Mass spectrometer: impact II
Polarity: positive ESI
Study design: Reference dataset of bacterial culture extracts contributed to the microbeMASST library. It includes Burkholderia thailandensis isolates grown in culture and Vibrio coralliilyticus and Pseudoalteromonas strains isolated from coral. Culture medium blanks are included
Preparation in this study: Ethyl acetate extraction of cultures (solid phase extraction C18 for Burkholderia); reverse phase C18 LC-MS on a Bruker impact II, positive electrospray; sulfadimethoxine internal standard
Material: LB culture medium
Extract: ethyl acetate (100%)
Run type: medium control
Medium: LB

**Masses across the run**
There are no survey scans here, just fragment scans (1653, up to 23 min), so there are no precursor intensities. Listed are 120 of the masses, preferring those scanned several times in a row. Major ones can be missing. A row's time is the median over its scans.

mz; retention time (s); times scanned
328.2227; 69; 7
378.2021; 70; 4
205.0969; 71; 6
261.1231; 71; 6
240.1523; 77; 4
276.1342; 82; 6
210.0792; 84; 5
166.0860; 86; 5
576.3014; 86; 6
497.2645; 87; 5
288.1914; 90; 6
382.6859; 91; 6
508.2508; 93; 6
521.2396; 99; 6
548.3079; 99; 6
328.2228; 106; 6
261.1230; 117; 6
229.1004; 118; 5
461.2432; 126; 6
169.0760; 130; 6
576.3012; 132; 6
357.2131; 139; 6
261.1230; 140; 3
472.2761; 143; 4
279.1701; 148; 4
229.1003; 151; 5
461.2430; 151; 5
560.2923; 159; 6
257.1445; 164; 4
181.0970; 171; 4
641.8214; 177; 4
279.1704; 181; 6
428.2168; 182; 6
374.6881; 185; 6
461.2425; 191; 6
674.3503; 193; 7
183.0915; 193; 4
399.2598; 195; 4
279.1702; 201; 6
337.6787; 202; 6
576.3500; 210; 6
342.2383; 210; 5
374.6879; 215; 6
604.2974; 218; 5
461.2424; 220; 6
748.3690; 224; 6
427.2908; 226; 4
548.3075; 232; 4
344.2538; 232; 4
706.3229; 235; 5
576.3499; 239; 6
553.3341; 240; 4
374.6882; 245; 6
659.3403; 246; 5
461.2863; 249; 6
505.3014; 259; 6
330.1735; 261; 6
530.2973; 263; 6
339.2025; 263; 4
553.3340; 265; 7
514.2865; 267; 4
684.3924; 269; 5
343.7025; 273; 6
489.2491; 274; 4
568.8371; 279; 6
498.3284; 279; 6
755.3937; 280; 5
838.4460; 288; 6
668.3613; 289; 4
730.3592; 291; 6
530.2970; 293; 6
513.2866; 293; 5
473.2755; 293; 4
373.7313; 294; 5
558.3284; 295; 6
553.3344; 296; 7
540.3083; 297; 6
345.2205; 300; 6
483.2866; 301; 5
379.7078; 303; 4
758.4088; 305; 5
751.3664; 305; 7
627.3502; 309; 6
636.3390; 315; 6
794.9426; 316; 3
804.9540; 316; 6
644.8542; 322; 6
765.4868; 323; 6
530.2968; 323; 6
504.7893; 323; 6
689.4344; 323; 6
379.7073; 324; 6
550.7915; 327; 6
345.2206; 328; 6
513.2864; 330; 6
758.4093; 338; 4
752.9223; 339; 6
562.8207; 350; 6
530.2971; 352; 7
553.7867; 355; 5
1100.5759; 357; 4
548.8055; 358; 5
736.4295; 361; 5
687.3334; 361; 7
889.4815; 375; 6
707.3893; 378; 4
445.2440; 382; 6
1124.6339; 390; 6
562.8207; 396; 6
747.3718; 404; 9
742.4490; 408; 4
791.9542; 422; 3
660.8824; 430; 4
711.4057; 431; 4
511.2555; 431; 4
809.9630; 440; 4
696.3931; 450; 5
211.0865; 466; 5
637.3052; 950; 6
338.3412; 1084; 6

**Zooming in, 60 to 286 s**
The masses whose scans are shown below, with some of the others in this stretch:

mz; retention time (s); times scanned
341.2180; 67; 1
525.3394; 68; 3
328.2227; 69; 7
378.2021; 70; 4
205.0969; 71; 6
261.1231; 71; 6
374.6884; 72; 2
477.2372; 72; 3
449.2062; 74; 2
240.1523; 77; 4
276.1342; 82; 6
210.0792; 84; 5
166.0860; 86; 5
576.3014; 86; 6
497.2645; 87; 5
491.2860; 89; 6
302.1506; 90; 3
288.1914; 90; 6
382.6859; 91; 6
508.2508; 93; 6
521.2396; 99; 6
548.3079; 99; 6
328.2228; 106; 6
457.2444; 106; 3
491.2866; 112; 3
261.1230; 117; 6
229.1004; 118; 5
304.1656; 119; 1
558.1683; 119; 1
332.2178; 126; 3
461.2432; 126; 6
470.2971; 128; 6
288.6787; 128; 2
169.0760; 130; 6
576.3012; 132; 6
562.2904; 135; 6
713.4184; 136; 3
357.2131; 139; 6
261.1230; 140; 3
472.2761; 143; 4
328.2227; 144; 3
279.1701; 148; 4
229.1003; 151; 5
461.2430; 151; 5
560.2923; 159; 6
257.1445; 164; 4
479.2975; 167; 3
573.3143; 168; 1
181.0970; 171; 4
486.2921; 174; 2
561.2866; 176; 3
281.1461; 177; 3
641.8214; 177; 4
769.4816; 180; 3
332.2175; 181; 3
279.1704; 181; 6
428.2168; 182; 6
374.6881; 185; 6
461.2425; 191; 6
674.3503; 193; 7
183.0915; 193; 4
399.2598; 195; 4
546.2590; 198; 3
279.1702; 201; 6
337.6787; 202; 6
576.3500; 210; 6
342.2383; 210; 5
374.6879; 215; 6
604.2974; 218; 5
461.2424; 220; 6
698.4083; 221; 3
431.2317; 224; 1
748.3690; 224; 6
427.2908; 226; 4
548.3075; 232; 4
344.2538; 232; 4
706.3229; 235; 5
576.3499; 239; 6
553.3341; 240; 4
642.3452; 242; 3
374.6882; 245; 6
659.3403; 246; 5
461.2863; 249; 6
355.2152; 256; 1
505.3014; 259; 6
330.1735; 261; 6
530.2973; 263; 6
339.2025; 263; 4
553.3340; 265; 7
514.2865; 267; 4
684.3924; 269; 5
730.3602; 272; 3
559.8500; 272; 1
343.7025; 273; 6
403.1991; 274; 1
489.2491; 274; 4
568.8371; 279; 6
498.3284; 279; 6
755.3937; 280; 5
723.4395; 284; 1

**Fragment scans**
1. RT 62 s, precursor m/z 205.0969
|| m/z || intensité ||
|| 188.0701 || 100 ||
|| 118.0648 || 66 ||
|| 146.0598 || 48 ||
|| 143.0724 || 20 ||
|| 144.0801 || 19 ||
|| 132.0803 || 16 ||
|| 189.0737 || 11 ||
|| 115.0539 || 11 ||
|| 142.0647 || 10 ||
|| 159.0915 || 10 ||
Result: Putatively Tryptophan (C11H12N2O2, [M+H]+): NC(Cc1c[nH]c2ccccc12)C(=O)O Isomers are not excluded. (Organoheterocyclic compounds > Indoles and derivatives).
Annotated peaks: 115.0539 = C9H7+ (C2H6N2O2 lost) | 118.0648 = C8H8N+ (C3H5NO2 lost) | 132.0803 = C9H10N+ (C2H3NO2 lost) | 142.0647 = C10H8N+ (CH5NO2 lost) | 143.0724 = C10H9N+• | 144.0801 = C10H10N+ (CH3NO2 lost) | 146.0598 = C9H8NO+ (C2H5NO lost) | 159.0915 = C10H11N2+ tryptophan immonium | 188.0701 = C11H10NO2+ (NH3 lost)

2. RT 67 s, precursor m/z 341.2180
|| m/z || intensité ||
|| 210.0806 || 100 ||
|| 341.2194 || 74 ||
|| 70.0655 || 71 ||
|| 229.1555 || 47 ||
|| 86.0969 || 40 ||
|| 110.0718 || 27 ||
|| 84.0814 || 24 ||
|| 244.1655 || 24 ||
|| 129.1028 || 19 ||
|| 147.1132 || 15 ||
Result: Composition C16H29N4O4+; not identified further. Likely class: Polypeptides.
Annotated peaks: 70.0655 = C4H8N+ | 84.0814 = C5H10N+ | 86.0969 = C5H12N+ | 110.0718 = C5H8N3+ | 129.1028 = C6H13N2O+ | 147.1132 = C6H15N2O2+ (C10H14N2O2 lost) | 244.1655 = C11H22N3O3+ (C5H7NO lost) | 341.2194 = precursor

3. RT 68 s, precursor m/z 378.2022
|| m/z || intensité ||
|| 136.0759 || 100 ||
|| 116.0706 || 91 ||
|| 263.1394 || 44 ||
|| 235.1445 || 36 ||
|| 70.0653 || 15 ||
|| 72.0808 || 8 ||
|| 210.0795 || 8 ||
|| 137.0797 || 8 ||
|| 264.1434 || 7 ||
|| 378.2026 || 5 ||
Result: Likely formula C19H27N3O5 ([M+H]+, ion C19H28N3O5+).
Candidates for C19H27N3O5 [M+H]+, with the chance of each: 0.27 Val-Tyr-Pro, CC(C)C(N)C(=O)NC(Cc1ccc(O)cc1)C(=O)N1CCCC1C(=O)O | 0.20 Tyr-Val-Pro, CC(C)C(NC(=O)C(N)Cc1ccc(O)cc1)C(=O)N1CCCC1C(=O)O | 0.53 not listed
Annotated peaks: 70.0653 = C4H8N+ | 72.0808 = C4H10N+ | 116.0706 = C5H10NO2+ | 136.0759 = C8H10NO+ | 235.1445 = C13H19N2O2+ (C6H9NO3 lost) | 263.1394 = C14H19N2O3+ (C5H9NO2 lost) | 378.2026 = precursor

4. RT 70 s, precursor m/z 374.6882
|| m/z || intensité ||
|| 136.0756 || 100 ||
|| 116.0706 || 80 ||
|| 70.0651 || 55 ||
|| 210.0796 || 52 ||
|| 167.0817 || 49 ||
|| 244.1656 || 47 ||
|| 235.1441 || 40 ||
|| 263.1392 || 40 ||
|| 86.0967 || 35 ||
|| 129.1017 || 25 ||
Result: Low-mass fragments fit 167.0817 C8H11N2O2+, 136.0756 C8H10NO+, 116.0706 C5H10NO2+, 86.0967 C5H12N+, 70.0651 C4H8N+. No formula scored well. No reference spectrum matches.

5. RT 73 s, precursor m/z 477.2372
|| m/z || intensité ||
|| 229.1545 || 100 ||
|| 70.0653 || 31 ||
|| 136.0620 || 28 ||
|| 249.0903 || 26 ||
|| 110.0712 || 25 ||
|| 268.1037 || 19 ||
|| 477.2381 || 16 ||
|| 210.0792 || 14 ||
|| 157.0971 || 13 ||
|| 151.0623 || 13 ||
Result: Likely formula C20H36N4O7S ([M+H]+, ion C20H37N4O7S+).
Annotated peaks: 70.0653 = C4H8N+ | 110.0712 = C5H8N3+ | 151.0623 = C6H7N4O+ | 157.0971 = C7H13N2O2+ | 210.0792 = C7H16NO4S+ | 477.2381 = precursor

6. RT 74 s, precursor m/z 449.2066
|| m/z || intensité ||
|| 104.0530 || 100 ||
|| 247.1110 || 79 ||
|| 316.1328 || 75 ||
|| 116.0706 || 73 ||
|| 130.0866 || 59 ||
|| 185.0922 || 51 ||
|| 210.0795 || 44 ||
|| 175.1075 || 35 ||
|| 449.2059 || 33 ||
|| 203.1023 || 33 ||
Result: [M+H]+ of C18H32N4O7S; a weak lead is CSCCC(NC(=O)C(NC(=O)C(N)C(C)O)C(C)O)C(=O)N1CCCC1C(=O)O or something close to it. Likely class: Carboxylic acids and derivatives.
Annotated peaks: 104.0530 = C4H10NS+ | 116.0706 = C5H10NO2+ | 130.0866 = C6H12NO2+ | 175.1075 = C7H15N2O3+ | 185.0922 = C8H13N2O3+ | 203.1023 = C8H15N2O4+ | 210.0795 = C7H16NO4S+ | 247.1110 = C10H19N2O3S+ | 316.1328 = C13H22N3O4S+ (C5H11NO3 lost) | 449.2059 = precursor

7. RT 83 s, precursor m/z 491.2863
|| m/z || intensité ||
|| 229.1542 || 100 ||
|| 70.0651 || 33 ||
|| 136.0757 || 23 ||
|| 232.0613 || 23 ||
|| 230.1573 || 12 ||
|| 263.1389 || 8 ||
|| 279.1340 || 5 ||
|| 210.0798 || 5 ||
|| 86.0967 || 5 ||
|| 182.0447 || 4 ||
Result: Likely formula C25H38N4O6 ([M+H]+, ion C25H39N4O6+).
Candidates for C25H38N4O6 [M+H]+, with the chance of each: 0.14 tyrosyl-l-valyl-l-prolyl-l-leucine, CC(C)CC(NC(=O)C1CCCN1C(=O)C(NC(=O)C(N)Cc1ccc(O)cc1)C(C)C)C(=O)O | 0.04 CCC(C)C(NC(=O)C1CCCN1C(=O)C(NC(=O)C(N)Cc1ccc(O)cc1)C(C)C)C(=O)O (in silico) | 0.82 not listed
Annotated peaks: 70.0651 = C4H8N+ | 86.0967 = C5H12N+ | 136.0757 = C8H10NO+ | 232.0613 = C12H10NO4+ | 263.1389 = C14H19N2O3+ | 279.1340 = C14H19N2O4+

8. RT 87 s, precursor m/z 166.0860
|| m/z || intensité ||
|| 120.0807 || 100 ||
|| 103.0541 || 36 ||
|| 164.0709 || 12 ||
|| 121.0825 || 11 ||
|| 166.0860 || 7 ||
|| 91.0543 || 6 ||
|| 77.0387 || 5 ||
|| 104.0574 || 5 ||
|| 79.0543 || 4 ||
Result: Composition C9H12NO2+; not identified further. Likely class: Carboxylic acids and derivatives.
Annotated peaks: 77.0387 = C6H5+ (C3H7NO2 lost) | 79.0543 = C6H7+ (C3H5NO2 lost) | 91.0543 = C7H7+ (C2H5NO2 lost) | 103.0541 = C8H7+ (CH5NO2 lost) | 166.0860 = precursor

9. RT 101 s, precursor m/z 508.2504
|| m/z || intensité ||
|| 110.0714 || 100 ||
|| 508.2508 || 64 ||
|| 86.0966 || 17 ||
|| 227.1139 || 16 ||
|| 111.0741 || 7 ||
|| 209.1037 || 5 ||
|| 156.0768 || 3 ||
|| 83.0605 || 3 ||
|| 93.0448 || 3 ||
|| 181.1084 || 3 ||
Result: Composition C22H34N7O7+; not identified further.
Annotated peaks: 86.0966 = C5H12N+ | 110.0714 = C5H8N3+ | 209.1037 = C9H13N4O2+ | 227.1139 = C9H15N4O3+ | 508.2508 = precursor

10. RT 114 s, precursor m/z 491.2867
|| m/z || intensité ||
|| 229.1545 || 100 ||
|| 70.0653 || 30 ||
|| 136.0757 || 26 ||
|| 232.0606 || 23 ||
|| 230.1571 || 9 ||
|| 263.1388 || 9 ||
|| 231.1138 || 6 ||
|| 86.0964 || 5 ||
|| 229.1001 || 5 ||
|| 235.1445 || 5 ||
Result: Likely formula C25H38N4O6 ([M+H]+, ion C25H39N4O6+).
Candidates for C25H38N4O6 [M+H]+, with the chance of each: 0.14 tyrosyl-l-valyl-l-prolyl-l-leucine, CC(C)CC(NC(=O)C1CCCN1C(=O)C(NC(=O)C(N)Cc1ccc(O)cc1)C(C)C)C(=O)O | 0.04 CCC(C)C(NC(=O)C1CCCN1C(=O)C(NC(=O)C(N)Cc1ccc(O)cc1)C(C)C)C(=O)O (in silico) | 0.82 not listed
Annotated peaks: 70.0653 = C4H8N+ | 86.0964 = C5H12N+ | 136.0757 = C8H10NO+ | 229.1001 = C18H13+ | 232.0606 = C12H10NO4+ | 235.1445 = C13H19N2O2+ | 263.1388 = C14H19N2O3+

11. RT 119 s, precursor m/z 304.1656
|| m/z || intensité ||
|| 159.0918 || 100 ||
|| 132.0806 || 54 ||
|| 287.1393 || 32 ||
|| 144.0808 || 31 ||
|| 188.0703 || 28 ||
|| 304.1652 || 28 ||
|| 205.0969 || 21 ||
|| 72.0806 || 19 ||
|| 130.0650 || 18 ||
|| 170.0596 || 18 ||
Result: [M+H]+ of C16H21N3O3; a weak lead is tryptophylvaline, CC(C)C(NC(=O)C(N)Cc1c[nH]c2ccccc12)C(=O)O or something close to it. Likely class: Carboxylic acids and derivatives.
Annotated peaks: 72.0806 = C4H10N+ | 130.0650 = C9H8N+ (C7H14N2O3 lost) | 132.0806 = C9H10N+ (C7H12N2O3 lost) | 144.0808 = C10H10N+ (C6H12N2O3 lost) | 159.0918 = C10H11N2+ (C6H11NO3 lost) | 170.0596 = C11H8NO+ (C5H14N2O2 lost) | 188.0703 = C11H10NO2+ (C5H12N2O lost) | 205.0969 = C11H13N2O2+ (C5H9NO lost) | 287.1393 = C16H19N2O3+ (NH3 lost) | 304.1652 = precursor

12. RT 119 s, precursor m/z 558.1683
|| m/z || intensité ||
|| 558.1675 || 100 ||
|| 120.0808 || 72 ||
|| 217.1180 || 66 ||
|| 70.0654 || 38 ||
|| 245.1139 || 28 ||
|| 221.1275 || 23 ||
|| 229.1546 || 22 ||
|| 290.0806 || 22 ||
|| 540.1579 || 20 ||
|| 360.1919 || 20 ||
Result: C28H22F2N7O4+ fits the precursor's mass; [M+H]+ of C28H21F2N7O4. Structure not assigned.
Annotated peaks: 70.0654 = C4H8N+ | 540.1579 = C28H20F2N7O3+ (H2O lost) | 558.1675 = precursor

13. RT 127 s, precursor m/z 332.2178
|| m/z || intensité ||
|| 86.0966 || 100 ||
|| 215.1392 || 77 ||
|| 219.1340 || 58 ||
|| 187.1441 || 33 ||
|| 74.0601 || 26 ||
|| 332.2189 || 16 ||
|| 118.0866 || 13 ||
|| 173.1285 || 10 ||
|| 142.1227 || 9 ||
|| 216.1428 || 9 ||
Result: [M+H]+ of C15H29N3O5; a weak lead is Ile-Thr-Val, CCC(C)C(N)C(=O)NC(C(=O)NC(C(=O)O)C(C)C)C(C)O or something close to it. Likely class: Polypeptides.
Candidates for C15H29N3O5 [M+H]+, with the chance of each: 0.41 Ile-Thr-Val, CCC(C)C(N)C(=O)NC(C(=O)NC(C(=O)O)C(C)C)C(C)O | 0.07 Leu-Thr-Val, CC(C)CC(N)C(=O)NC(C(=O)NC(C(=O)O)C(C)C)C(C)O | 0.52 not listed
Annotated peaks: 74.0601 = C3H8NO+ | 86.0966 = C5H12N+ | 118.0866 = C5H12NO2+ | 142.1227 = C8H16NO+ (C7H14N2O4 lost) | 173.1285 = C8H17N2O2+ (C7H13NO3 lost) | 187.1441 = C9H19N2O2+ (C6H11NO3 lost) | 215.1392 = C10H19N2O3+ (C5H11NO2 lost) | 219.1340 = C9H19N2O4+ (C6H11NO lost) | 332.2189 = precursor

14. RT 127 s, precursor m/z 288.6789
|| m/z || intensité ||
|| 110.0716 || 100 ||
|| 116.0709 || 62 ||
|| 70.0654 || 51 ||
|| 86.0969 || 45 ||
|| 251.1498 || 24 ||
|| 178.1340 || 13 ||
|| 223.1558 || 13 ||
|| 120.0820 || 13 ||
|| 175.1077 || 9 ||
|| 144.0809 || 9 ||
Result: Low-mass fragments fit 86.0969 C5H12N+, 70.0654 C4H8N+. No formula scored well. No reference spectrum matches.

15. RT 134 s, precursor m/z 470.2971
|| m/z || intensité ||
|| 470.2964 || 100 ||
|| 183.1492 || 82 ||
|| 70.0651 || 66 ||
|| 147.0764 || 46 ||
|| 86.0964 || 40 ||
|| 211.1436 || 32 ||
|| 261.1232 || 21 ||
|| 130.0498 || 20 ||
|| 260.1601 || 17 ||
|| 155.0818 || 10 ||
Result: Likely formula C22H39N5O6 ([M+H]+, ion C22H40N5O6+). Likely class: Polypeptides.
Annotated peaks: 70.0651 = C4H8N+ | 86.0964 = C5H12N+ | 130.0498 = C5H8NO3+ | 147.0764 = C5H11N2O3+ | 155.0818 = C7H11N2O2+ | 211.1436 = C11H19N2O2+ | 260.1601 = C11H22N3O4+ | 470.2964 = precursor

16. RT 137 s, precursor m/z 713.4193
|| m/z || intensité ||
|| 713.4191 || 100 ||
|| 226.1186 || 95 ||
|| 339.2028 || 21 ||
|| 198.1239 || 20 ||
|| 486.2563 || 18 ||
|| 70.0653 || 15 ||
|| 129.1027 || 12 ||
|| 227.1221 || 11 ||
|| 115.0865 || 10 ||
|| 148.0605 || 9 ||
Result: Likely formula C32H56N8O10 ([M+H]+, ion C32H57N8O10+). Likely class: Carboxylic acids and derivatives.
Annotated peaks: 70.0653 = C4H8N+ | 115.0865 = C5H11N2O+ | 129.1027 = C6H13N2O+ | 148.0605 = C5H10NO4+ | 198.1239 = C9H16N3O2+ | 226.1186 = C10H16N3O3+ | 486.2563 = C21H36N5O8+ | 713.4191 = precursor

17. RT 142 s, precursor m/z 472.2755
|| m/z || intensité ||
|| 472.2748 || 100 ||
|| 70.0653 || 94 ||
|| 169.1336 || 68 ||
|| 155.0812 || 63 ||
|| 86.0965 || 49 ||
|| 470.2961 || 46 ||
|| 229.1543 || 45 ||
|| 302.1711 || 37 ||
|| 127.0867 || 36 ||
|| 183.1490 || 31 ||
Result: Likely formula C21H37N5O7 ([M+H]+, ion C21H38N5O7+). Likely class: Polypeptides.
Candidates for C21H37N5O7 [M+H]+, with the chance of each: 0.07 CCC(C)C(N)C(=O)NCC(=O)N1CCCC1C(=O)NC(C(=O)NC(CO)C(=O)O)C(C)C (in silico) | 0.04 CC(C)CC(N)C(=O)NCC(=O)N1CCCC1C(=O)NC(C(=O)NC(CO)C(=O)O)C(C)C (in silico) | 0.89 not listed
Annotated peaks: 70.0653 = C4H8N+ | 86.0965 = C5H12N+ | 127.0867 = C6H11N2O+ | 155.0812 = C7H11N2O2+ | 169.1336 = C9H17N2O+ | 302.1711 = C13H24N3O5+ (C8H14N2O2 lost) | 472.2748 = precursor

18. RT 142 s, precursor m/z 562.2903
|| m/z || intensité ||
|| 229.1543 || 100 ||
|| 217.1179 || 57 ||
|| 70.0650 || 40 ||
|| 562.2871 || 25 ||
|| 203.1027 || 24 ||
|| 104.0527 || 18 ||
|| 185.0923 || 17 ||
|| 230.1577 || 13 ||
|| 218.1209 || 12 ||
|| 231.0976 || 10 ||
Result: Likely formula C24H43N5O8S ([M+H]+, ion C24H44N5O8S+).
Candidates for C24H43N5O8S [M+H]+, with the chance of each: 0.07 CSCCC(NC(=O)C(NC(=O)C(N)C(C)O)C(C)O)C(=O)N1CCCC1C(=O)NC(CC(C)C)C(=O)O (in silico) | 0.05 CCC(C)C(NC(=O)C1CCCN1C(=O)C(CCSC)NC(=O)C(NC(=O)C(N)C(C)O)C(C)O)C(=O)O (in silico) | 0.88 not listed
Annotated peaks: 70.0650 = C4H8N+ | 104.0527 = C4H10NS+ | 185.0923 = C8H13N2O3+ | 203.1027 = C8H15N2O4+ | 217.1179 = C9H17N2O4+ | 231.0976 = C9H15N2O5+ | 562.2871 = precursor

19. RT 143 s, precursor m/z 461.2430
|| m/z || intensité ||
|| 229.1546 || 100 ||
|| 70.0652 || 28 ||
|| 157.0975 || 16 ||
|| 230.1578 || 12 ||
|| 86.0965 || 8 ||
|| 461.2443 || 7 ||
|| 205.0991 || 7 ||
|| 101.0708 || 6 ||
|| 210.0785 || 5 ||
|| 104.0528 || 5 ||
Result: Composition C20H37N4O6S+; not identified further. Likely class: Carboxylic acids and derivatives.
Annotated peaks: 70.0652 = C4H8N+ | 86.0965 = C5H12N+ | 101.0708 = C4H9N2O+ | 104.0528 = C4H10NS+ | 157.0975 = C7H13N2O2+ | 461.2443 = precursor

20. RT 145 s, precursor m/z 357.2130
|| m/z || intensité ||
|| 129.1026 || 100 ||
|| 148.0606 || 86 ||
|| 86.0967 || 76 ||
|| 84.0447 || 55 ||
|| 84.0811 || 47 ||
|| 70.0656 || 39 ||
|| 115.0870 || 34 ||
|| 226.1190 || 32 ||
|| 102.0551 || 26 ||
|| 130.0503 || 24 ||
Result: Likely formula C16H28N4O5 ([M+H]+, ion C16H29N4O5+).
Annotated peaks: 70.0656 = C4H8N+ | 84.0447 = C4H6NO+ | 84.0811 = C5H10N+ | 86.0967 = C5H12N+ | 102.0551 = C4H8NO2+ | 115.0870 = C5H11N2O+ | 129.1026 = C6H13N2O+ | 130.0503 = C5H8NO3+ | 148.0606 = C5H10NO4+ | 226.1190 = C10H16N3O3+ (C6H13NO2 lost)

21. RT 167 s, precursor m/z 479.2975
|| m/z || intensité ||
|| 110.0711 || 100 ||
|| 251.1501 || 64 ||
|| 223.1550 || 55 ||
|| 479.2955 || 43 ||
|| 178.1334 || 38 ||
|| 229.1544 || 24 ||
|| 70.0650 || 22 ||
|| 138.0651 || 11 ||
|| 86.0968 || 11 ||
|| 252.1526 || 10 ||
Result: Likely formula C23H38N6O5 ([M+H]+, ion C23H39N6O5+).
Candidates for C23H38N6O5 [M+H]+, with the chance of each: 0.08 CC(C)CC(NC(=O)C1CCCN1C(=O)C(CC(C)C)NC(=O)C(N)Cc1cnc[nH]1)C(=O)O (in silico) | 0.03 CCC(C)C(NC(=O)C1CCCN1C(=O)C(NC(=O)C(N)Cc1cnc[nH]1)C(C)CC)C(=O)O (in silico) | 0.03 CCC(C)C(NC(=O)C1CCCN1C(=O)C(CC(C)C)NC(=O)C(N)Cc1cnc[nH]1)C(=O)O (in silico) | 0.03 CCC(C)C(NC(=O)C(N)Cc1cnc[nH]1)C(=O)N1CCCC1C(=O)NC(CC(C)C)C(=O)O (in silico) | 0.83 not listed
Annotated peaks: 70.0650 = C4H8N+ | 86.0968 = C5H12N+ | 110.0711 = C5H8N3+ | 178.1334 = C10H16N3+ | 223.1550 = C11H19N4O+ | 251.1501 = C12H19N4O2+ | 479.2955 = precursor

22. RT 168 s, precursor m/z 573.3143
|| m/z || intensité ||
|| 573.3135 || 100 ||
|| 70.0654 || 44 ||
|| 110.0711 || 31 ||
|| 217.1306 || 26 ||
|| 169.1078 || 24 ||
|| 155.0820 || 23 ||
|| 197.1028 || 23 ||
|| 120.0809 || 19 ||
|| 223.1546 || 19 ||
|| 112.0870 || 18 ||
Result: [M+H]+ of C27H40N8O6; a weak lead is NC(N)=NCCCC(N)C(=O)NCC(=O)N1CCCC1C(=O)NC(Cc1ccccc1)C(=O)N1CCCC1C(=O)O or something close to it.
Annotated peaks: 70.0654 = C4H8N+ | 110.0711 = C5H8N3+ | 112.0870 = C5H10N3+ | 155.0820 = C7H11N2O2+ | 169.1078 = C7H13N4O+ | 573.3135 = precursor

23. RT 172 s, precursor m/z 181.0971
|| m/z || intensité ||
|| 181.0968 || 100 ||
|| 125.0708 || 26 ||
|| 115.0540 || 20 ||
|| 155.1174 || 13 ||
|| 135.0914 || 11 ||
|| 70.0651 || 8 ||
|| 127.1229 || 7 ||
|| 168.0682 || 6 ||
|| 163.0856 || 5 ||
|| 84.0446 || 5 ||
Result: Composition C9H13N2O2+; not identified further.
Annotated peaks: 70.0651 = C4H8N+ (C5H5NO2 lost) | 84.0446 = C4H6NO+ (C5H7NO lost) | 125.0708 = C6H9N2O+ (C3H4O lost) | 135.0914 = C8H11N2+ (CH2O2 lost) | 163.0856 = C9H11N2O+ (H2O lost) | 181.0968 = precursor

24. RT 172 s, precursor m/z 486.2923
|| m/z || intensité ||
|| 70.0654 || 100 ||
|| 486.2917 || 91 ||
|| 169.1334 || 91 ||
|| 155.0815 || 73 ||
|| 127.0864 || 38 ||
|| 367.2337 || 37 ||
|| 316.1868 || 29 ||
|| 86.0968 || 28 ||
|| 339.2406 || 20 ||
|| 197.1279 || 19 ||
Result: Likely formula C22H39N5O7 ([M+H]+, ion C22H40N5O7+). Likely class: Polypeptides.
Annotated peaks: 70.0654 = C4H8N+ | 86.0968 = C5H12N+ | 127.0864 = C6H11N2O+ | 155.0815 = C7H11N2O2+ | 169.1334 = C9H17N2O+ | 197.1279 = C10H17N2O2+ | 316.1868 = C14H26N3O5+ (C8H14N2O2 lost) | 367.2337 = C18H31N4O4+ (C4H9NO3 lost) | 486.2917 = precursor

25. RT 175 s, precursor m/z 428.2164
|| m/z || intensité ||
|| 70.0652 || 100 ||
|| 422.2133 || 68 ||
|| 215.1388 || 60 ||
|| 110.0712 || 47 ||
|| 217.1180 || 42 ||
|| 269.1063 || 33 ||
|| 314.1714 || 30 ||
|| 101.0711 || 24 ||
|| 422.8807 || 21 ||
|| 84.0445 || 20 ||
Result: Low-mass fragments fit 110.0712 C5H8N3+, 101.0711 C4H9N2O+, 84.0445 C4H6NO+, 70.0652 C4H8N+. No formula scored well. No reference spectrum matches.

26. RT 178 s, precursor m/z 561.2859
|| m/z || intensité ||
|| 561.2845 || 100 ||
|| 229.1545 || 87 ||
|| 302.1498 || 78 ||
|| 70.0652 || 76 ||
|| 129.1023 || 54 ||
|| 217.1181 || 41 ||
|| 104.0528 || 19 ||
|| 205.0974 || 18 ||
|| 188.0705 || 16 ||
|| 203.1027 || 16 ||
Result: Likely formula C27H40N6O5S ([M+H]+, ion C27H41N6O5S+).
Candidates for C27H40N6O5S [M+H]+, with the chance of each: 0.20 CSCCC(N)C(=O)NC(CCCCN)C(=O)N1CCCC1C(=O)NC(Cc1c[nH]c2ccccc12)C(=O)O (in silico) | 0.80 not listed
Annotated peaks: 70.0652 = C4H8N+ | 104.0528 = C4H10NS+ | 129.1023 = C6H13N2O+ | 188.0705 = C11H10NO2+ | 203.1027 = C8H15N2O4+ | 205.0974 = C11H13N2O2+ | 217.1181 = C9H17N2O4+ | 561.2845 = precursor

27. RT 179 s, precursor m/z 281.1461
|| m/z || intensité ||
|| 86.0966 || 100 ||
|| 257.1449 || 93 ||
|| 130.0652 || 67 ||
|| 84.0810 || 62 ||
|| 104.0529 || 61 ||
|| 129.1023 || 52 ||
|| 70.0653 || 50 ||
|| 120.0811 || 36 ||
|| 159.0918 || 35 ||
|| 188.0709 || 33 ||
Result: Low-mass fragments fit 129.1023 C6H13N2O+, 86.0966 C5H12N+, 84.0810 C5H10N+, 70.0653 C4H8N+. No formula scored well. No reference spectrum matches.

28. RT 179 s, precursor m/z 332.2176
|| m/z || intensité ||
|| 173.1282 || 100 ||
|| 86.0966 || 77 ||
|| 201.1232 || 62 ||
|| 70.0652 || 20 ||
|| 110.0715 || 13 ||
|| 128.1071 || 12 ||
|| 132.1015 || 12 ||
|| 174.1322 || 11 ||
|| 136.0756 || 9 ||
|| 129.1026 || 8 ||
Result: Likely formula C15H29N3O5 ([M+H]+, ion C15H30N3O5+). Likely class: Carboxylic acids and derivatives.
Candidates for C15H29N3O5 [M+H]+, with the chance of each: 0.16 Ser-Ile-Ile, CCC(C)C(NC(=O)C(NC(=O)C(N)CO)C(C)CC)C(=O)O | 0.10 Ser-Ile-Leu, CCC(C)C(NC(=O)C(N)CO)C(=O)NC(CC(C)C)C(=O)O | 0.04 Ser-Leu-Leu, CC(C)CC(NC(=O)C(CC(C)C)NC(=O)C(N)CO)C(=O)O | 0.04 Ser-Leu-Ile, CCC(C)C(NC(=O)C(CC(C)C)NC(=O)C(N)CO)C(=O)O | 0.66 not listed
Annotated peaks: 70.0652 = C4H8N+ | 86.0966 = C5H12N+ | 110.0715 = C5H8N3+ | 128.1071 = C7H14NO+ | 129.1026 = C6H13N2O+ | 132.1015 = C6H14NO2+ | 136.0756 = C8H10NO+ | 173.1282 = C8H17N2O2+ (C7H13NO3 lost) | 201.1232 = C9H17N2O3+ (C6H13NO2 lost)

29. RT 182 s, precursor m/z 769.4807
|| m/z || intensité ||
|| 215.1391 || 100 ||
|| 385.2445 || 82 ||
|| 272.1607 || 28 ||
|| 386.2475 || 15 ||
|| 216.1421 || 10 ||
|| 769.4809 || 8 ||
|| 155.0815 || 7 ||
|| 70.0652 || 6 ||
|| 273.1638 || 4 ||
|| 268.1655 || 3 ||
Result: Composition C36H65N8O10+; not identified further. Likely class: Polypeptides.
Annotated peaks: 70.0652 = C4H8N+ | 155.0815 = C7H11N2O2+ | 215.1391 = C10H19N2O3+ | 272.1607 = C12H22N3O4+ | 769.4809 = precursor

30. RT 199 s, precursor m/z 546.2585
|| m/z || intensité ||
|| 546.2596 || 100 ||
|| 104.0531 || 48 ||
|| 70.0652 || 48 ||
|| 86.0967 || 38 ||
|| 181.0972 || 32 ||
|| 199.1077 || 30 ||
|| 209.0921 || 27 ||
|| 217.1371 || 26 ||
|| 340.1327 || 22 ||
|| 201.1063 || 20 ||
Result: Likely formula C23H39N5O8S ([M+H]+, ion C23H40N5O8S+). Likely class: Polypeptides.
Annotated peaks: 70.0652 = C4H8N+ | 86.0967 = C5H12N+ | 104.0531 = C4H10NS+ | 181.0972 = C9H13N2O2+ | 199.1077 = C9H15N2O3+ | 201.1063 = C9H17N2OS+ | 209.0921 = C10H13N2O3+ | 217.1371 = C10H21N2OS+ | 340.1327 = C15H22N3O4S+ | 546.2596 = precursor

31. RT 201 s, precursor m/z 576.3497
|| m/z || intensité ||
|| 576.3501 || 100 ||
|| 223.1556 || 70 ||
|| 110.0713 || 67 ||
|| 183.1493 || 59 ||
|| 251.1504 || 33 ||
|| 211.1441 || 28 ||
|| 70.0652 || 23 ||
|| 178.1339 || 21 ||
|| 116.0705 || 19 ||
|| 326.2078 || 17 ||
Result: Likely formula C28H45N7O6 ([M+H]+, ion C28H46N7O6+).
Annotated peaks: 70.0652 = C4H8N+ | 110.0713 = C5H8N3+ | 116.0705 = C5H10NO2+ | 178.1339 = C10H16N3+ | 211.1441 = C11H19N2O2+ | 223.1556 = C11H19N4O+ | 251.1504 = C12H19N4O2+ | 576.3501 = precursor

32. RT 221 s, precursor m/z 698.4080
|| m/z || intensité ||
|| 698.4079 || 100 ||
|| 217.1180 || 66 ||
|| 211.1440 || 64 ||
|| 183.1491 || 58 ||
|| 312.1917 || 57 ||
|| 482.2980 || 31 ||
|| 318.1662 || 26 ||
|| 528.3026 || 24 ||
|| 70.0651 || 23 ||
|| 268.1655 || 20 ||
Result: Likely formula C32H55N7O10 ([M+H]+, ion C32H56N7O10+).
Annotated peaks: 70.0651 = C4H8N+ | 211.1440 = C11H19N2O2+ | 217.1180 = C9H17N2O4+ | 268.1655 = C13H22N3O3+ | 312.1917 = C15H26N3O4+ | 482.2980 = C23H40N5O6+ | 528.3026 = C24H42N5O8+ (C8H14N2O2 lost) | 698.4079 = precursor

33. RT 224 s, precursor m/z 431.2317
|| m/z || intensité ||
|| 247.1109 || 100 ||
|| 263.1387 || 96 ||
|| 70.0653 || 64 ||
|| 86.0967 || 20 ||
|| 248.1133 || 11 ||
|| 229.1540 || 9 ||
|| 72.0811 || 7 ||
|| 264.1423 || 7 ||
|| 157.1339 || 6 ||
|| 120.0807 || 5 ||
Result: Likely formula C19H34N4O5S ([M+H]+, ion C19H35N4O5S+). Likely class: Polypeptides.
Candidates for C19H34N4O5S [M+H]+, with the chance of each: 0.16 CCC(C)C(NC(=O)C(C)N)C(=O)N1CCCC1C(=O)NC(CCSC)C(=O)O | 0.07 CSCCC(NC(=O)C1CCCN1C(=O)C(CC(C)C)NC(=O)C(C)N)C(=O)O | 0.77 not listed
Annotated peaks: 70.0653 = C4H8N+ | 72.0811 = C4H10N+ | 86.0967 = C5H12N+ | 157.1339 = C8H17N2O+ | 247.1109 = C10H19N2O3S+ (C9H16N2O2 lost) | 263.1387 = C14H19N2O3+

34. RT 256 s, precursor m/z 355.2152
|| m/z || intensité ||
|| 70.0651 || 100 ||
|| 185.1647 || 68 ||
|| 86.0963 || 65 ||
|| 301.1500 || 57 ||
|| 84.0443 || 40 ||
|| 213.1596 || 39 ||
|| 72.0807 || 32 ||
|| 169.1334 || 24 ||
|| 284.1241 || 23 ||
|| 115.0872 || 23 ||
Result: Low-mass fragments fit 169.1334 C9H17N2O+, 86.0963 C5H12N+, 84.0443 C4H6NO+, 72.0807 C4H10N+, 70.0651 C4H8N+. No formula scored well. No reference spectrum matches.

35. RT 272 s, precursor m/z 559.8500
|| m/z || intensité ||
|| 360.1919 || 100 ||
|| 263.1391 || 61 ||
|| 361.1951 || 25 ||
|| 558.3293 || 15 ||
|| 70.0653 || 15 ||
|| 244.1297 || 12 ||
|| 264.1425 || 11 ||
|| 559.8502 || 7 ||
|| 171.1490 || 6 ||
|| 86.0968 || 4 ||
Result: Low-mass fragments fit 171.1490 C9H19N2O+, 70.0653 C4H8N+. No formula scored well. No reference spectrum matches.

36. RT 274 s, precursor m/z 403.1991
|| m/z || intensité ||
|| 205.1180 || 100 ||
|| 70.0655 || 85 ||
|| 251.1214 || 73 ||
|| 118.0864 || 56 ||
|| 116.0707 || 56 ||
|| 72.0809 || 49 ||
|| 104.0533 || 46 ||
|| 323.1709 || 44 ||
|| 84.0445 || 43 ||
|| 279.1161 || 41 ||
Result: Low-mass fragments fit 118.0864 C5H12NO2+, 116.0707 C5H10NO2+, 84.0445 C4H6NO+, 72.0809 C4H10N+, 70.0655 C4H8N+. No formula scored well. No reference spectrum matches.

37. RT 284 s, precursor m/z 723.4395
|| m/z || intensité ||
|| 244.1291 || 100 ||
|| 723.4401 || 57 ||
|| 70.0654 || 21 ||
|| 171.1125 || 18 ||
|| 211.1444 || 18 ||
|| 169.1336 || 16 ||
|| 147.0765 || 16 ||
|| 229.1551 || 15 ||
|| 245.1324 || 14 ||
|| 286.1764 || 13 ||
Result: Likely formula C34H58N8O9 ([M+H]+, ion C34H59N8O9+). A better scan would help confirm this.
Annotated peaks: 70.0654 = C4H8N+ | 147.0765 = C5H11N2O3+ | 169.1336 = C9H17N2O+ | 171.1125 = C8H15N2O2+ | 211.1444 = C11H19N2O2+ | 244.1291 = C10H18N3O4+ | 286.1764 = C13H24N3O4+ | 723.4401 = precursor

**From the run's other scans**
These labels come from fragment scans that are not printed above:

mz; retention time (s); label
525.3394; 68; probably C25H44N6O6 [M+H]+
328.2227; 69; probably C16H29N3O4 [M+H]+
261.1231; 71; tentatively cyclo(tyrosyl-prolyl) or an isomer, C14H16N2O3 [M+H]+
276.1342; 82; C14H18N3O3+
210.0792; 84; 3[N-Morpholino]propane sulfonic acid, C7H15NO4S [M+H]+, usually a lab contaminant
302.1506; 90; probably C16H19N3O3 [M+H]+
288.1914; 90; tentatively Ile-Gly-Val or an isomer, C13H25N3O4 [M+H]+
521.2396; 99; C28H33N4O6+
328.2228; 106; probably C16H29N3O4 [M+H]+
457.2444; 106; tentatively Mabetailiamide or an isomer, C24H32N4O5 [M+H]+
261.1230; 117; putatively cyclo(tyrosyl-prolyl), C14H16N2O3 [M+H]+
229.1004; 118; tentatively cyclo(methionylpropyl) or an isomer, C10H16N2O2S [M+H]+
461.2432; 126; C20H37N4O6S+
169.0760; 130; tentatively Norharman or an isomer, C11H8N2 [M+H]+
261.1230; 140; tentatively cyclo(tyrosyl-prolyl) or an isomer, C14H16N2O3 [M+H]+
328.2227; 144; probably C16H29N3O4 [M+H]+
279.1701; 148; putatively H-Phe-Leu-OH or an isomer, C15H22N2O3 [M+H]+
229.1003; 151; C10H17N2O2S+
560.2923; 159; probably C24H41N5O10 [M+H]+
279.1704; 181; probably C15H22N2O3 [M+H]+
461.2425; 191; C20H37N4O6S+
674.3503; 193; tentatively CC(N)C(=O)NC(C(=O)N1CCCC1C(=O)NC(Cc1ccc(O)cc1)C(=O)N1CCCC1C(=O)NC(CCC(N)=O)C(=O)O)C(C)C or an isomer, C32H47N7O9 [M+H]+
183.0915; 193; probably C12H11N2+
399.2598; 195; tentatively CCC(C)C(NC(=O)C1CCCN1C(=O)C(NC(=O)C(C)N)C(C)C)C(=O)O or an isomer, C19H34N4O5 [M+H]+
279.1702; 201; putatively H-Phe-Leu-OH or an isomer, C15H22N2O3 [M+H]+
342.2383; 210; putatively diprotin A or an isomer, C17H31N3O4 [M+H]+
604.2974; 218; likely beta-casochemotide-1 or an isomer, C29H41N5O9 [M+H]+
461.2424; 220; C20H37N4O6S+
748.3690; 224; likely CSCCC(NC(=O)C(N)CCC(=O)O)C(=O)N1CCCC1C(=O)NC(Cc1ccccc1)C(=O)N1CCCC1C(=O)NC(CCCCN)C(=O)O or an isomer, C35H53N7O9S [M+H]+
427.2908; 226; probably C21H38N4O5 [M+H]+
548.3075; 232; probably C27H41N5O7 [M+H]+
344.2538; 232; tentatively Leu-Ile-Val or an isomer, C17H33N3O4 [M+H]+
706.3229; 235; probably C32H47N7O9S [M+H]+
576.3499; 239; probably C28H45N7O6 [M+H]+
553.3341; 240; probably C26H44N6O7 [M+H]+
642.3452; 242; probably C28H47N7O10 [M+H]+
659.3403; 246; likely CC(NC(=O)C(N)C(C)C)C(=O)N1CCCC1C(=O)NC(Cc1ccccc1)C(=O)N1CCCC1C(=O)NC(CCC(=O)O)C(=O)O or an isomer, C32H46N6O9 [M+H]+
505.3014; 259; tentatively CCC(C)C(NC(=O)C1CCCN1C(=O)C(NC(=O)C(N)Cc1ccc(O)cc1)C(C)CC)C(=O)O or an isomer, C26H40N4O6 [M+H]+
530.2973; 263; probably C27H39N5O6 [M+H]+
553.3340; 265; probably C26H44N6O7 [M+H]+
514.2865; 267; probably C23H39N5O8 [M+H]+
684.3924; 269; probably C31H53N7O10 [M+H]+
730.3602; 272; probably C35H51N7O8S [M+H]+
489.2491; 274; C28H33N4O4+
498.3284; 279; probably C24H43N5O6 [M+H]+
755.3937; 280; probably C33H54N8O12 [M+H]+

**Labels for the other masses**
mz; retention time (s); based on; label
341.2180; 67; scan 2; C16H29N4O4+
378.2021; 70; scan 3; probably C19H27N3O5 [M+H]+
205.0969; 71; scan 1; putatively Tryptophan, C11H12N2O2 [M+H]+
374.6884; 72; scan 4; unknown
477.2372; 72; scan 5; probably C20H36N4O7S [M+H]+
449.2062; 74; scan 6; tentatively CSCCC(NC(=O)C(NC(=O)C(N)C(C)O)C(C)O)C(=O)N1CCCC1C(=O)O or an isomer, C18H32N4O7S [M+H]+
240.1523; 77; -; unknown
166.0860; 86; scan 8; C9H12NO2+
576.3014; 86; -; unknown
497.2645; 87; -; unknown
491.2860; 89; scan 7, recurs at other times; probably C25H38N4O6 [M+H]+ (perhaps background, or a peak's tail)
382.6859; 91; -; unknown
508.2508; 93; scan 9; C22H34N7O7+
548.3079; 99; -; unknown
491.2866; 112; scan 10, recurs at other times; probably C25H38N4O6 [M+H]+ (perhaps background, or a peak's tail)
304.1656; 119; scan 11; tentatively tryptophylvaline or an isomer, C16H21N3O3 [M+H]+
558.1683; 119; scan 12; probably C28H21F2N7O4 [M+H]+
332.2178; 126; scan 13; tentatively Ile-Thr-Val or an isomer, C15H29N3O5 [M+H]+
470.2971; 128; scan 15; probably C22H39N5O6 [M+H]+
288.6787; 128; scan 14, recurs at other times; unknown (perhaps background, or a peak's tail)
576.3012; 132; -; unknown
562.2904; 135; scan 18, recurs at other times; probably C24H43N5O8S [M+H]+ (perhaps background, or a peak's tail)
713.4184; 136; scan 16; probably C32H56N8O10 [M+H]+
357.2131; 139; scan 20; probably C16H28N4O5 [M+H]+
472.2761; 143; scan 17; probably C21H37N5O7 [M+H]+
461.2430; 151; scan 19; C20H37N4O6S+
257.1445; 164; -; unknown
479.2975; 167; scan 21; probably C23H38N6O5 [M+H]+
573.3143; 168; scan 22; tentatively NC(N)=NCCCC(N)C(=O)NCC(=O)N1CCCC1C(=O)NC(Cc1ccccc1)C(=O)N1CCCC1C(=O)O or an isomer, C27H40N8O6 [M+H]+
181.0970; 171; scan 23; C9H13N2O2+
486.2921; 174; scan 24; probably C22H39N5O7 [M+H]+
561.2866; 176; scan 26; probably C27H40N6O5S [M+H]+
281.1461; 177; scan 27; unknown
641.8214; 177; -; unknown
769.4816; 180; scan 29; C36H65N8O10+
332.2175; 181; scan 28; probably C15H29N3O5 [M+H]+
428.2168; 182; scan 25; unknown
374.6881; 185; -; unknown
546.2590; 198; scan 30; probably C23H39N5O8S [M+H]+
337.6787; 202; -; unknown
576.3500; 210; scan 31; probably C28H45N7O6 [M+H]+
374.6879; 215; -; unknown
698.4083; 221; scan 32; probably C32H55N7O10 [M+H]+
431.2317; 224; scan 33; probably C19H34N4O5S [M+H]+
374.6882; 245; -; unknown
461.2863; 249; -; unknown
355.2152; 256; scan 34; unknown
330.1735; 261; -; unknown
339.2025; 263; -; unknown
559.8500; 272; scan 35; unknown
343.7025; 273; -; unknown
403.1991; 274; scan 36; unknown
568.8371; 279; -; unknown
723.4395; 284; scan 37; probably C34H58N8O9 [M+H]+